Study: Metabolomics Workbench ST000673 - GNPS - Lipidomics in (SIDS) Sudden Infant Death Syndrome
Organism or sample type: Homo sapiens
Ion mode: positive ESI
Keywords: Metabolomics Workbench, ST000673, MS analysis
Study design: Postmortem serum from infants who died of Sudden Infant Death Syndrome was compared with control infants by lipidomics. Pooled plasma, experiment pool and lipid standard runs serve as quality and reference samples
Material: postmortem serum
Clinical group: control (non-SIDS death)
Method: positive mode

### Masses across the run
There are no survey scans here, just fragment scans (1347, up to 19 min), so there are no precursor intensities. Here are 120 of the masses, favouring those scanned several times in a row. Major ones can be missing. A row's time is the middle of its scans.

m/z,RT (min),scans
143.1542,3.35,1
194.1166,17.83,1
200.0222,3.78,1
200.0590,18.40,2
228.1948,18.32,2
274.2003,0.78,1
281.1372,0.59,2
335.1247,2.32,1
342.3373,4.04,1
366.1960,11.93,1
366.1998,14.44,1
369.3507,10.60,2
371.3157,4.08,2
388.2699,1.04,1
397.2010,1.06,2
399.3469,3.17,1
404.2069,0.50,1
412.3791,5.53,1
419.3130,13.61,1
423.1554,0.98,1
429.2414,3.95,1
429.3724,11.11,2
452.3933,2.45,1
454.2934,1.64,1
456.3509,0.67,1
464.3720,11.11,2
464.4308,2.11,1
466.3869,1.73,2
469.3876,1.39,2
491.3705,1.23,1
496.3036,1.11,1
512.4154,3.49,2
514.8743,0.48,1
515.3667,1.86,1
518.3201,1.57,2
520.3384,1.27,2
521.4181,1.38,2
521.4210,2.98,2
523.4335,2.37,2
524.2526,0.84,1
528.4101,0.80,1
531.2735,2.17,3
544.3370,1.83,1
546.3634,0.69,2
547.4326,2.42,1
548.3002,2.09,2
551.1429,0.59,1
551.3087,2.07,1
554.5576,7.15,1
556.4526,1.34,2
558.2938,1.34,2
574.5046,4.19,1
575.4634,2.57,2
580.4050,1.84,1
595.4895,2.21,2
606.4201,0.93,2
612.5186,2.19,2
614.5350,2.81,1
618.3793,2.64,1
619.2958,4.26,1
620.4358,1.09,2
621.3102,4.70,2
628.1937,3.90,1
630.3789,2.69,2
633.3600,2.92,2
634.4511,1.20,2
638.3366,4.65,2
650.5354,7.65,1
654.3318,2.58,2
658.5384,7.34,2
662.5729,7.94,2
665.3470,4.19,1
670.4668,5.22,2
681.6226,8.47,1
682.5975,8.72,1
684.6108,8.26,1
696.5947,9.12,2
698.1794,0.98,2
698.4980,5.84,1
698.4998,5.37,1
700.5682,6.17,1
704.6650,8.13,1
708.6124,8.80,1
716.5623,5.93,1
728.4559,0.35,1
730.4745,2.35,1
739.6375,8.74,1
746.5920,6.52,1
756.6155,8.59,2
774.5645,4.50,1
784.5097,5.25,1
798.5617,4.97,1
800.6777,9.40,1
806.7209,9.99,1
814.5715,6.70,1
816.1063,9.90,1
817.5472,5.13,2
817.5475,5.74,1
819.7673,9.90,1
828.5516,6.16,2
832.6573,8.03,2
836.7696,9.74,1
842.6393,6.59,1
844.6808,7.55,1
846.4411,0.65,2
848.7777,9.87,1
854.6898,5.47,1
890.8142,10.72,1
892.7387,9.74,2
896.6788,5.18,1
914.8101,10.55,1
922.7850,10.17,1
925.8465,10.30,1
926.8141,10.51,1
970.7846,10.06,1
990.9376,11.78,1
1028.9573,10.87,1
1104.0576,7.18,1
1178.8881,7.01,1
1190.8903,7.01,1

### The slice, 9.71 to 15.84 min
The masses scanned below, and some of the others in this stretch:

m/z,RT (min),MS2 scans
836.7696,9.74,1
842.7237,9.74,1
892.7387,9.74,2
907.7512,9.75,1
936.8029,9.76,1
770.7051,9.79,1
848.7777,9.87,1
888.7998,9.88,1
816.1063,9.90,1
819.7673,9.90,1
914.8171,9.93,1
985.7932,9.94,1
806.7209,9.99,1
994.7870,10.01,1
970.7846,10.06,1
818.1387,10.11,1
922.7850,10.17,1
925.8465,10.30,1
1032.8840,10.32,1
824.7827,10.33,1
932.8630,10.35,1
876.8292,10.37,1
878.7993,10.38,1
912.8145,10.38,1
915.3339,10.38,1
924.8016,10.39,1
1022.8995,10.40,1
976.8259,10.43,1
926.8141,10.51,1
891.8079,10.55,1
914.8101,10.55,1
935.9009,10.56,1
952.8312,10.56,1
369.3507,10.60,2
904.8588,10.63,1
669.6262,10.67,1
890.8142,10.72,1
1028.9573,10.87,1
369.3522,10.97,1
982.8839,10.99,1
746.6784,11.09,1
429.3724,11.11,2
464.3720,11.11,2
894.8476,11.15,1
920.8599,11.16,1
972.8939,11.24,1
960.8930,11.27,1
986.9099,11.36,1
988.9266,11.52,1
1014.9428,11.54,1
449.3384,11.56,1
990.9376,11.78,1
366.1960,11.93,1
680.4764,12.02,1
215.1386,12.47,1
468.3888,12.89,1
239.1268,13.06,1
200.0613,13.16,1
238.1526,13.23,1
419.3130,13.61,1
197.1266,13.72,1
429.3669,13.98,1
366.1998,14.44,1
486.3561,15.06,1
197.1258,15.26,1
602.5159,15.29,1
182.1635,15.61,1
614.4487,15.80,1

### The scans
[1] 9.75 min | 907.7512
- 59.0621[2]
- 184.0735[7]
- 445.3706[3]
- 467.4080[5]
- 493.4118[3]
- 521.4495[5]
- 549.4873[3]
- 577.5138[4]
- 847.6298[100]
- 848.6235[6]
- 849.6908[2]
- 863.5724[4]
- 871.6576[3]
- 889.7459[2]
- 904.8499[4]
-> Ion formula C57H99N2O6+; adduct and structure open. Another ion of the same compound would help confirm this.

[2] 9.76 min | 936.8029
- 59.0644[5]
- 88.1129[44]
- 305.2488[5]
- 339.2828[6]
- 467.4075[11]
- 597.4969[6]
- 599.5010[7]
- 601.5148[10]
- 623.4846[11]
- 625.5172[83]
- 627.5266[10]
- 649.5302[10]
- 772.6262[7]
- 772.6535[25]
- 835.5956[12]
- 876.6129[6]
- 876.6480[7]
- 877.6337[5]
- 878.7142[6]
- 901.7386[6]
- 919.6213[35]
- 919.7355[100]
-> Tentative composition C60H106NO6+.

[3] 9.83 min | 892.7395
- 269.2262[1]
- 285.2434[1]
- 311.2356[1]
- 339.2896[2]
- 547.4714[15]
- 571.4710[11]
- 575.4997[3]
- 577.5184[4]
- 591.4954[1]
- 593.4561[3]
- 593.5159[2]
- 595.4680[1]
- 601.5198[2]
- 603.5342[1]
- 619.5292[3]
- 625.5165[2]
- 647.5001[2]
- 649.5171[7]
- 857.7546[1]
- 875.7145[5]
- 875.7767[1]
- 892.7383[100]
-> triacylglycerol; TG 54:8; C57H94O6; [M+NH4]+.
Peak formulas, by exact mass:
892.7383: C57H98NO6+ precursor
875.7145: C57H95O6+ loss of NH3
649.5171: C43H69O4+
647.5001: C43H67O4+
625.5165: C41H69O4+
619.5292: C39H71O5+
603.5342: C39H71O4+
601.5198: C39H69O4+
593.5159: C37H69O5+
593.4561: C39H61O4+
591.4954: C37H67O5+
577.5184: C37H69O4+
571.4710: C37H63O4+
547.4714: C35H63O4+
339.2896: C21H39O3+
311.2356: C22H31O+
285.2434: C17H33O3+
269.2262: C20H29+

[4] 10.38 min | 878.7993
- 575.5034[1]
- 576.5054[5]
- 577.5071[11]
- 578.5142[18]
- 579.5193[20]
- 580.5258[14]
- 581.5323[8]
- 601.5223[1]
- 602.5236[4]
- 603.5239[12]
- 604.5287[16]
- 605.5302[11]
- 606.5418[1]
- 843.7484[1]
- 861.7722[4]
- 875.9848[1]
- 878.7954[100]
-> Mass differences fit NH3 to 861.7722. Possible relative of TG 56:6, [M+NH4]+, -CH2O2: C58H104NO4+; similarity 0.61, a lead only.

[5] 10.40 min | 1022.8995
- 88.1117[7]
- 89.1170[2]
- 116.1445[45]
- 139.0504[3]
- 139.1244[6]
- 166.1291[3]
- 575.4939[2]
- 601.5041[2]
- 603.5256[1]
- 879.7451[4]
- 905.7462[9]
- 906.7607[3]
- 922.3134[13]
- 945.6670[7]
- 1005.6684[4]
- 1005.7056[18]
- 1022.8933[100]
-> Tentative composition C66H118NO6+. What was isolated is the M+2 isotope of that ion.

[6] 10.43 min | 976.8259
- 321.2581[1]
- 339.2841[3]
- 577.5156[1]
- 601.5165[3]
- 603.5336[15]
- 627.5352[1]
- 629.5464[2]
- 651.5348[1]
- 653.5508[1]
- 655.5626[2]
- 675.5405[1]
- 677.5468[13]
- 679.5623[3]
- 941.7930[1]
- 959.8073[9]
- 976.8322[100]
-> C63H110NO6+; most likely C63H106O6 as [M+NH4]+. No structure assigned.
Peak formulas, by exact mass:
976.8322: C63H110NO6+ precursor
959.8073: C63H107O6+ loss of NH3
941.7930: C63H105O5+ loss of H2O + NH3
679.5623: C45H75O4+
677.5468: C45H73O4+
655.5626: C43H75O4+
653.5508: C43H73O4+
651.5348: C43H71O4+
627.5352: C41H71O4+
603.5336: C39H71O4+
601.5165: C39H69O4+
321.2581: C24H33+

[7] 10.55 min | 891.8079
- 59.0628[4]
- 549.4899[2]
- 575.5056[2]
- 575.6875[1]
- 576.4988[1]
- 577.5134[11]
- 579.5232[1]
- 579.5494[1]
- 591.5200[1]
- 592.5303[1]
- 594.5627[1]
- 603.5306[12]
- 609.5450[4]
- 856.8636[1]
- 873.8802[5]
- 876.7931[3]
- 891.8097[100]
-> Tentative composition C55H107N2O6+. Another ion of the same compound would help confirm this.
Peak formulas, by exact mass:
891.8097: C55H107N2O6+ precursor
876.7931: C54H104N2O6+•
609.5450: C38H73O5+
603.5306: C34H71N2O6+
592.5303: C37H70NO4+
579.5494: C36H71N2O3+
577.5134: C32H69N2O6+
576.4988: C36H66NO4+
575.5056: C37H67O4+
549.4899: C35H65O4+

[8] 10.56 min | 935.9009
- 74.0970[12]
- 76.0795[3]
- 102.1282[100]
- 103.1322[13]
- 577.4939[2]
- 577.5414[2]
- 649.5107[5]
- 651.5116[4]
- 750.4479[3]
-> Small ions: 102.1282 C6H16N+, 74.0970 C4H12N+.

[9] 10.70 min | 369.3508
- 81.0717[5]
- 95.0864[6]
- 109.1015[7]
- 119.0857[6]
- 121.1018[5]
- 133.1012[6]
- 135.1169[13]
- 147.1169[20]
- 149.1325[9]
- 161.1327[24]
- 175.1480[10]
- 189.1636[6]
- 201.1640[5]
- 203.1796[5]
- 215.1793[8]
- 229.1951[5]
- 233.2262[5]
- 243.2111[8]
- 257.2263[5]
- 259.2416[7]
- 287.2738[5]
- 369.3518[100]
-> Ion formula C27H45+; adduct and structure open. Likely class: Steroids and steroid derivatives.
Peak formulas, by exact mass:
369.3518: C27H45+ precursor
287.2738: C21H35+ loss of C6H10
259.2416: C19H31+
257.2263: C19H29+
243.2111: C18H27+
233.2262: C17H29+
229.1951: C17H25+
215.1793: C16H23+
203.1796: C15H23+
201.1640: C15H21+
189.1636: C14H21+
175.1480: C13H19+
161.1327: C12H17+
149.1325: C11H17+
147.1169: C11H15+
135.1169: C10H15+
133.1012: C10H13+
121.1018: C9H13+
119.0857: C9H11+
109.1015: C8H13+
95.0864: C7H11+

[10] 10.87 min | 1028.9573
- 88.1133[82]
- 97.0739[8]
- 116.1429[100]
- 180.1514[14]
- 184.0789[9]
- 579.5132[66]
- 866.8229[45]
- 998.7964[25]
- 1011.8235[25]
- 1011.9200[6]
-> Tentative composition C66H126NO6+.

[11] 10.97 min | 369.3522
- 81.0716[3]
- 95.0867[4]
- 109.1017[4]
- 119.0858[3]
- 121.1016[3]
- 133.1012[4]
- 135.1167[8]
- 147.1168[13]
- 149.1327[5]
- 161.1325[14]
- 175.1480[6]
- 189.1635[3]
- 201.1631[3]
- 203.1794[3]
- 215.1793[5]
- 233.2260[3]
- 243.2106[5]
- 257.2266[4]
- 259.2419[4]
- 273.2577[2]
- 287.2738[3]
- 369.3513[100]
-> Ion formula C27H45+; adduct and structure open. Possibly formed in the source.
Peak formulas, by exact mass:
369.3513: C27H45+ precursor
287.2738: C21H35+ loss of C6H10
273.2577: C20H33+ loss of C7H12
259.2419: C19H31+
257.2266: C19H29+
243.2106: C18H27+
233.2260: C17H29+
215.1793: C16H23+
203.1794: C15H23+
201.1631: C15H21+
189.1635: C14H21+
175.1480: C13H19+
161.1325: C12H17+
149.1327: C11H17+
147.1168: C11H15+
135.1167: C10H15+
133.1012: C10H13+
121.1016: C9H13+
119.0858: C9H11+
109.1017: C8H13+

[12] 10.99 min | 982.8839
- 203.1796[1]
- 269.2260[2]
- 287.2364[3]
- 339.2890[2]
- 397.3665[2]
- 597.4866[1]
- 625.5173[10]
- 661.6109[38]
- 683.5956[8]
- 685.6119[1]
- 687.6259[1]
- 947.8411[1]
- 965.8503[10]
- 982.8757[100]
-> Lipid: TG 60:5 (C63H112O6, [M+NH4]+). Sum composition; the individual chains are not resolved.
Peak formulas, by exact mass:
982.8757: C63H116NO6+ precursor
965.8503: C63H113O6+ loss of NH3
683.5956: C45H79O4+
661.6109: C43H81O4+
625.5173: C41H69O4+
397.3665: C25H49O3+
339.2890: C21H39O3+
287.2364: C20H31O+
269.2260: C20H29+

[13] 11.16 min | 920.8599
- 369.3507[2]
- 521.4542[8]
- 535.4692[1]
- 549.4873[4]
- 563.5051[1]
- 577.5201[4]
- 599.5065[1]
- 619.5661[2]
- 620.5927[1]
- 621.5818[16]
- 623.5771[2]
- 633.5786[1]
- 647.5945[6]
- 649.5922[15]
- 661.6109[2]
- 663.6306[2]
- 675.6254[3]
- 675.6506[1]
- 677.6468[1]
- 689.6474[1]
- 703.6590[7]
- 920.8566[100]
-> Lipid: TG 55:1 (C58H110O6, [M+NH4]+). Only the total of carbons and double bonds is known.
Peak formulas, by exact mass:
920.8566: C58H114NO6+ precursor
703.6590: C46H87O4+
689.6474: C45H85O4+
677.6468: C44H85O4+
675.6254: C44H83O4+
663.6306: C43H83O4+
661.6109: C43H81O4+
647.5945: C42H79O4+
633.5786: C41H77O4+
621.5818: C40H77O4+
619.5661: C40H75O4+
577.5201: C37H69O4+
563.5051: C36H67O4+
549.4873: C35H65O4+
535.4692: C34H63O4+
521.4542: C33H61O4+
369.3507: C27H45+

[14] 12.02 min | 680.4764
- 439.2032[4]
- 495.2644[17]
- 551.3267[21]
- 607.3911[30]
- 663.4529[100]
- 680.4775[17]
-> [M+NH4]+ of C42H63O4P; probably Tris(2,4-di-tert-butylphenyl)phosphate, CC(C)(C)c1ccc(OP(=O)(Oc2ccc(C(C)(C)C)cc2C(C)(C)C)Oc2ccc(C(C)(C)C)cc2C(C)(C)C)c(C(C)(C)C)c1 or a near isomer.
Peak formulas, by exact mass:
680.4775: C42H67NO4P+ precursor
663.4529: C42H64O4P+ loss of NH3
607.3911: C38H56O4P+ loss of C4H11N
551.3267: C34H48O4P+
495.2644: C30H40O4P+
Candidates for C42H63O4P [M+NH4]+, with the chance of each:
Tris(2,4-di-tert-butylphenyl)phosphate, CC(C)(C)c1ccc(OP(=O)(Oc2ccc(C(C)(C)C)cc2C(C)(C)C)Oc2ccc(C(C)(C)C)cc2C(C)(C)C)c(C(C)(C)C)c1 (0.36)
tris(3,5-ditert-butylphenyl) phosphate, CC(C)(C)c1cc(OP(=O)(Oc2cc(C(C)(C)C)cc(C(C)(C)C)c2)Oc2cc(C(C)(C)C)cc(C(C)(C)C)c2)cc(C(C)(C)C)c1 (0.04)
something else (0.60)

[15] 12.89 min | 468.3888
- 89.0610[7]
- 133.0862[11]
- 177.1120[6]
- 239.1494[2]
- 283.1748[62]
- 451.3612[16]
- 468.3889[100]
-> [M+NH4]+ of C24H50O7; a weak lead is Hexaethylene glycol monododecyl ether, CCCCCCCCCCCCOCCOCCOCCOCCOCCOCCO or something close to it. Likely class: Organooxygen compounds.
Peak formulas, by exact mass:
468.3889: C24H54NO7+ precursor
451.3612: C24H51O7+ loss of NH3
283.1748: C12H27O7+
Candidates for C24H50O7 [M+NH4]+, with the chance of each:
Hexaethylene glycol monododecyl ether, CCCCCCCCCCCCOCCOCCOCCOCCOCCOCCO (0.27)
CCCCCCCCCCC(C)OCCOCCOCCOCCOCCOCCO (in silico) (0.04)
CCCCCCCC(CCCC)OCCOCCOCCOCCOCCOCCO (0.03)
something else (0.66)

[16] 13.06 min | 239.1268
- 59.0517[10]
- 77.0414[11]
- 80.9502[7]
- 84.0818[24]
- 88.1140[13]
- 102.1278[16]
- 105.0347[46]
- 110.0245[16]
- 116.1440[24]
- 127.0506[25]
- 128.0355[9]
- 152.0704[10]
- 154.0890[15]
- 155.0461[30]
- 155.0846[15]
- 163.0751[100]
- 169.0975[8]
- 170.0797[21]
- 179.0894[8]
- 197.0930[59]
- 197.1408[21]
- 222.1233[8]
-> Small ions: 102.1278 C6H16N+, 84.0818 C5H10N+.

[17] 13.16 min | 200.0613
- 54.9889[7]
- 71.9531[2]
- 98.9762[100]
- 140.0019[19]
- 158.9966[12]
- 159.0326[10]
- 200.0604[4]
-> Reads as calcium adduct ion (CaC7H14NO3+).

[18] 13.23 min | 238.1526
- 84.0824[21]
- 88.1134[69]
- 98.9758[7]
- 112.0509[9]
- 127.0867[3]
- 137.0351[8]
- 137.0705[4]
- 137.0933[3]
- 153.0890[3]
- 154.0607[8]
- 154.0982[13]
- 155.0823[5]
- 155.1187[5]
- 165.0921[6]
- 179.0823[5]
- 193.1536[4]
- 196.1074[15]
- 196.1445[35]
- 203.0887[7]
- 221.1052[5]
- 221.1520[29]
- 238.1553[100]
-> Small ions: 155.1187 C8H15N2O+.

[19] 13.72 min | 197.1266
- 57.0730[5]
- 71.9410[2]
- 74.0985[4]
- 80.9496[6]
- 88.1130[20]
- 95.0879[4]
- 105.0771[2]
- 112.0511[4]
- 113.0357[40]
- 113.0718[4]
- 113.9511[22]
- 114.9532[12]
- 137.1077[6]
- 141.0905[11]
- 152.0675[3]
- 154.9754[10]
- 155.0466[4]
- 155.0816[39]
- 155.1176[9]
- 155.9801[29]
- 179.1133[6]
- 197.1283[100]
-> C10H17N2O2+; most likely C10H16N2O2 as [M+H]+. No structure assigned.
Peak formulas, by exact mass:
197.1283: C10H17N2O2+ precursor
155.1176: C8H15N2O+ loss of C2H2O
155.0816: C7H11N2O2+ loss of C3H6
141.0905: C8H13O2+ loss of C2H4N2
137.1077: C8H13N2+ loss of C2H4O2
113.0718: C5H9N2O+ loss of C5H8O
113.0357: C4H5N2O2+ loss of C6H12
88.1130: C5H14N+

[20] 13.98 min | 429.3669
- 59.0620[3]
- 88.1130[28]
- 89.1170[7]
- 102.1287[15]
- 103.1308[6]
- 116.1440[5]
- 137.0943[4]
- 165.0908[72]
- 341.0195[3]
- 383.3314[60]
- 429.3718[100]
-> Small ions: 116.1440 C7H18N+, 102.1287 C6H16N+, 88.1130 C5H14N+.

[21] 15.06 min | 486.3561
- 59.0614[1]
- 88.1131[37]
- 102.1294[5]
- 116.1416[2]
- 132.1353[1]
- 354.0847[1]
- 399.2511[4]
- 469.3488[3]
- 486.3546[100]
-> Small ions: 88.1131 C5H14N+. Tentative formulas, best first: C30H48NO4+ 0.23.

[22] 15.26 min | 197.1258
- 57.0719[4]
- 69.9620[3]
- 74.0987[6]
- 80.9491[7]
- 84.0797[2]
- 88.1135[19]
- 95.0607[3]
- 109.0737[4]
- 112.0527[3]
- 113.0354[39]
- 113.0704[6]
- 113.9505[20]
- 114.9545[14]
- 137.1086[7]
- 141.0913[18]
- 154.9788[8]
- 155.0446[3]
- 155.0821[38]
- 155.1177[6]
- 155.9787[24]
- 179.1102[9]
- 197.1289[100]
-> C10H17N2O2+; most likely C10H16N2O2 as [M+H]+. No structure assigned.

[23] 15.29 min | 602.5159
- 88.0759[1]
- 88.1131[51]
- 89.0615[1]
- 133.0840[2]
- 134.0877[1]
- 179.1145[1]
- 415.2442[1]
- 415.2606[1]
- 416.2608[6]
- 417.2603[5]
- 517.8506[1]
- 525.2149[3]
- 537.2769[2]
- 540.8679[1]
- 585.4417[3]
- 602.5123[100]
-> Small ions: 88.1131 C5H14N+. Tentative formulas, best first: C38H68NO4+ 0.10.

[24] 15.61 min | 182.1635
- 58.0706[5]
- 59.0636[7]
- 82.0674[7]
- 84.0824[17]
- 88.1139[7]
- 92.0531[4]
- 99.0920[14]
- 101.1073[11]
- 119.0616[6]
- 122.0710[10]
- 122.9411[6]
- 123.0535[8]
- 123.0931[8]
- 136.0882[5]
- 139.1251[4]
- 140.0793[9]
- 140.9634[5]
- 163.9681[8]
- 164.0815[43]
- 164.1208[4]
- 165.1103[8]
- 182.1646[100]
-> Small ions: 101.1073 C5H13N2+.

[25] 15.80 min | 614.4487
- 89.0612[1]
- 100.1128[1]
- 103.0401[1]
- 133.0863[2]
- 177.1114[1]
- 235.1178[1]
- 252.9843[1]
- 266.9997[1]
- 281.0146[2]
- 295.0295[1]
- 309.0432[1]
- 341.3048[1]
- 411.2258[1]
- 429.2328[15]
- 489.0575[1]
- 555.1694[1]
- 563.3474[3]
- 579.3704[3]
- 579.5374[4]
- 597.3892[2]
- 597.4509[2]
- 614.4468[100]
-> [M+NH4]+ of C30H60O11; a weak lead is CCCCCCCCCCCCOCCOCCOCCOCCOCCOCCOCCOCCOCC(=O)O or something close to it.

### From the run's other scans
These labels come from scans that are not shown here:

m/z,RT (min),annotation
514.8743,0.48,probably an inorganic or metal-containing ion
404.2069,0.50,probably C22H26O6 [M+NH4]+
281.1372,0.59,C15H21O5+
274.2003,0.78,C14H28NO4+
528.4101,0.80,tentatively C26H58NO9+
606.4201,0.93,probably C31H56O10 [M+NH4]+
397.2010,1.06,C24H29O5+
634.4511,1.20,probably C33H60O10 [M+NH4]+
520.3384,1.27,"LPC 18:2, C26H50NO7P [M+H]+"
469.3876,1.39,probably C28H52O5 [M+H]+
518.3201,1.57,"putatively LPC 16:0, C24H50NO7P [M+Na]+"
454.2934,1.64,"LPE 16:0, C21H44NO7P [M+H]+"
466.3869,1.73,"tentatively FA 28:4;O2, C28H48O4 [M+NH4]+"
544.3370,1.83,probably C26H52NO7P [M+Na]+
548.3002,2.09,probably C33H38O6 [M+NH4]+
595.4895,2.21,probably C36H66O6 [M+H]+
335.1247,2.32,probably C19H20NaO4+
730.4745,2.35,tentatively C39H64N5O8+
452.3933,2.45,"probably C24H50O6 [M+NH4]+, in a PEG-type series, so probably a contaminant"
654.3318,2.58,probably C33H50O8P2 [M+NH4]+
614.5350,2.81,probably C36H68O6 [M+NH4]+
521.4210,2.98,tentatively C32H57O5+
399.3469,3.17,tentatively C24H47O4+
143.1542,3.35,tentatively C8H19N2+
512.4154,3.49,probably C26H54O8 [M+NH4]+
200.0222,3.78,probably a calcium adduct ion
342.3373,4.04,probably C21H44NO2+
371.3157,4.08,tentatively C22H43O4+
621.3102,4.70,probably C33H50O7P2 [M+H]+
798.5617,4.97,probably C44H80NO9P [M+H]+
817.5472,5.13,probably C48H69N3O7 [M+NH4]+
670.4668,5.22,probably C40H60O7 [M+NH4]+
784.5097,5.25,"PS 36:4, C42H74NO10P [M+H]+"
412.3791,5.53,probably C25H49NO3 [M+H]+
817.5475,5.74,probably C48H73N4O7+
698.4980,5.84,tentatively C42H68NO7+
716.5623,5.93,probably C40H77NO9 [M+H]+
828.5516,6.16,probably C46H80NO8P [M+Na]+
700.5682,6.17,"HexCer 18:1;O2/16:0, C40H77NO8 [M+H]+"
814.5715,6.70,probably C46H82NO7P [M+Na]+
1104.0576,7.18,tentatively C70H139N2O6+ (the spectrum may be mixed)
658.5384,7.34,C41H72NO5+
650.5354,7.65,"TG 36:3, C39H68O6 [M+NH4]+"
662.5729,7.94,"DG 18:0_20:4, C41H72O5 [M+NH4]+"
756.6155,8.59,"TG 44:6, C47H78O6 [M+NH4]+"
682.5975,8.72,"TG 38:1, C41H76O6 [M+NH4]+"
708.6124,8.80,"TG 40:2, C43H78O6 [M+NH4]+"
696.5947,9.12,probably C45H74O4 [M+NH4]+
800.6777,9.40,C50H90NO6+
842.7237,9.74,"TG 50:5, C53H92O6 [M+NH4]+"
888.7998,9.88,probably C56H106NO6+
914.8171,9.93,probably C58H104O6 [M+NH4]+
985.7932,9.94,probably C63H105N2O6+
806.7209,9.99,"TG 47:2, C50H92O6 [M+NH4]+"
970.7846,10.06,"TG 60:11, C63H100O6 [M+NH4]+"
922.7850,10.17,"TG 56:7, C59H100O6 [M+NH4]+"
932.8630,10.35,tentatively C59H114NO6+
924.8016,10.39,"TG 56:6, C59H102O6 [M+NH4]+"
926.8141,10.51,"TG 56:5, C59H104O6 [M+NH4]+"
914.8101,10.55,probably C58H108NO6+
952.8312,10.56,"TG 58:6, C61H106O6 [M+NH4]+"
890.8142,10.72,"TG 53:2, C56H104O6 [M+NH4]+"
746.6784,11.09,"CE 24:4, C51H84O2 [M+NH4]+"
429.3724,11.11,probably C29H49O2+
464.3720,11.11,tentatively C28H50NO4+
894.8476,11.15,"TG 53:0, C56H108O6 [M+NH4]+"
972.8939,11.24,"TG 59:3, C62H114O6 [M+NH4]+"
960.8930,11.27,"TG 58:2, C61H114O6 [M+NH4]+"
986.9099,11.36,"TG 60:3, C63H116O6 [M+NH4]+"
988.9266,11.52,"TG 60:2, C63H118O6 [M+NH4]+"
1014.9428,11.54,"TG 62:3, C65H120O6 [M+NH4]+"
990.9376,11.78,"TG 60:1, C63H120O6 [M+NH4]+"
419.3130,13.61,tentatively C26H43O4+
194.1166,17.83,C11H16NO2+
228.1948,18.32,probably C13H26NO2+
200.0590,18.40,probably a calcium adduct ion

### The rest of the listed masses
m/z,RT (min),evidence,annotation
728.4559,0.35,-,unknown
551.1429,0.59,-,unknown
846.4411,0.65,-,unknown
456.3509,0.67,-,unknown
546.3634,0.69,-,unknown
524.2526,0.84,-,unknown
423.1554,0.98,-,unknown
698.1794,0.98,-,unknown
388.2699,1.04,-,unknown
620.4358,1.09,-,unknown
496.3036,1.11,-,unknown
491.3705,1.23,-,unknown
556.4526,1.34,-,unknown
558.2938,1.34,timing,probably [M+K]+ of the molecule that gives 520.3384 (LPC 18:2)
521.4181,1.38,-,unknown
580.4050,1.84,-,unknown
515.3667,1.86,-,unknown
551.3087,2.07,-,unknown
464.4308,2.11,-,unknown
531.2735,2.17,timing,probably [M+H]+ of the molecule that gives 548.3002 (C33H38O6)
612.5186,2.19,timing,probably [M+NH4]+ of the molecule that gives 595.4895 (C36H66O6)
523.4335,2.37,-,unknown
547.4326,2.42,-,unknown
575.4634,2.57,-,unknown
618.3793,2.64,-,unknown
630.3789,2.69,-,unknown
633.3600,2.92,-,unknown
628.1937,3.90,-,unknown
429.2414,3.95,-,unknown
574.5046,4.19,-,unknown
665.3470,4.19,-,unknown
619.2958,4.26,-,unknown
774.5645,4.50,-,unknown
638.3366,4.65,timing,probably [M+NH4]+ of the molecule that gives 621.3102 (C33H50O7P2)
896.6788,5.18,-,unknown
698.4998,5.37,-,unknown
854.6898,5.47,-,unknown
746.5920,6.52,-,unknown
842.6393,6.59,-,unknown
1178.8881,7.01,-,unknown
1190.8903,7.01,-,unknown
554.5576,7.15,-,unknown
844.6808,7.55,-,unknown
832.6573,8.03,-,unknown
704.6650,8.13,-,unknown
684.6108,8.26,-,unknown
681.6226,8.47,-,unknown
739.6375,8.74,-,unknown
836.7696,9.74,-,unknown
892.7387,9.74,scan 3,"TG 54:8, C57H94O6 [M+NH4]+"
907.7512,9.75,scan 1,probably C57H99N2O6+
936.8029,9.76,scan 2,tentatively C60H106NO6+
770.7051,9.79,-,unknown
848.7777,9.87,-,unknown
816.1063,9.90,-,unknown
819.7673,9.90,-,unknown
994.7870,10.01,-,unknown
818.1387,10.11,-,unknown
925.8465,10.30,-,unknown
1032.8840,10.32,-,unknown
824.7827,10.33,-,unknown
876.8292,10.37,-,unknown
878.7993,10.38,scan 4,unknown
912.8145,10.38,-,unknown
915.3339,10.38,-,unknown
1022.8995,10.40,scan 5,perhaps an isotope peak of C66H118NO6+
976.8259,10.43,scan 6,probably C63H106O6 [M+NH4]+
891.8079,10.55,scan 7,tentatively C55H107N2O6+
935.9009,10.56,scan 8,unknown
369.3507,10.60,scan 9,C27H45+
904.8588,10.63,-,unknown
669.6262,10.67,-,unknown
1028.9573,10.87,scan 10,tentatively C66H126NO6+
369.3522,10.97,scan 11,C27H45+
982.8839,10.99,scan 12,"TG 60:5, C63H112O6 [M+NH4]+"
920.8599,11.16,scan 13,"TG 55:1, C58H110O6 [M+NH4]+"
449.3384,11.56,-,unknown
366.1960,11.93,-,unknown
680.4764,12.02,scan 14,"likely Tris(2,4-di-tert-butylphenyl)phosphate or an isomer, C42H63O4P [M+NH4]+, usually a lab contaminant"
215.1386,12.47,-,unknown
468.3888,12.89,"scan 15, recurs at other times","tentatively Hexaethylene glycol monododecyl ether or an isomer, C24H50O7 [M+NH4]+, usually a lab contaminant (perhaps background, or a peak's tail)"
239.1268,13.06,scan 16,unknown
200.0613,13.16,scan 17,probably a calcium adduct ion
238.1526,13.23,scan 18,unknown
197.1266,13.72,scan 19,probably C10H16N2O2 [M+H]+
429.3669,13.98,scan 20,unknown
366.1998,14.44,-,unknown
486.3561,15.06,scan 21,unknown
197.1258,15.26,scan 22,probably C10H16N2O2 [M+H]+
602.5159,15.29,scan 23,unknown
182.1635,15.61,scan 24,unknown
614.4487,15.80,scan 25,"tentatively CCCCCCCCCCCCOCCOCCOCCOCCOCCOCCOCCOCCOCC(=O)O or an isomer, C30H60O11 [M+NH4]+, usually a lab contaminant"

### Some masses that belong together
- At 1.27 min, 2 masses probably come from one molecule, LPC 18:2 (C26H50NO7P): 520.3384 [M+H]+ and 558.2938 [M+K]+.
- At 2.09 min, 2 masses probably come from one molecule, C33H38O6: 548.3002 [M+NH4]+ and 531.2735 [M+H]+.
- At 2.21 min, 2 masses probably come from one molecule, C36H66O6: 595.4895 [M+H]+ and 612.5186 [M+NH4]+.
- At 4.70 min, 2 masses probably come from one molecule, C33H50O7P2: 621.3102 [M+H]+ and 638.3366 [M+NH4]+.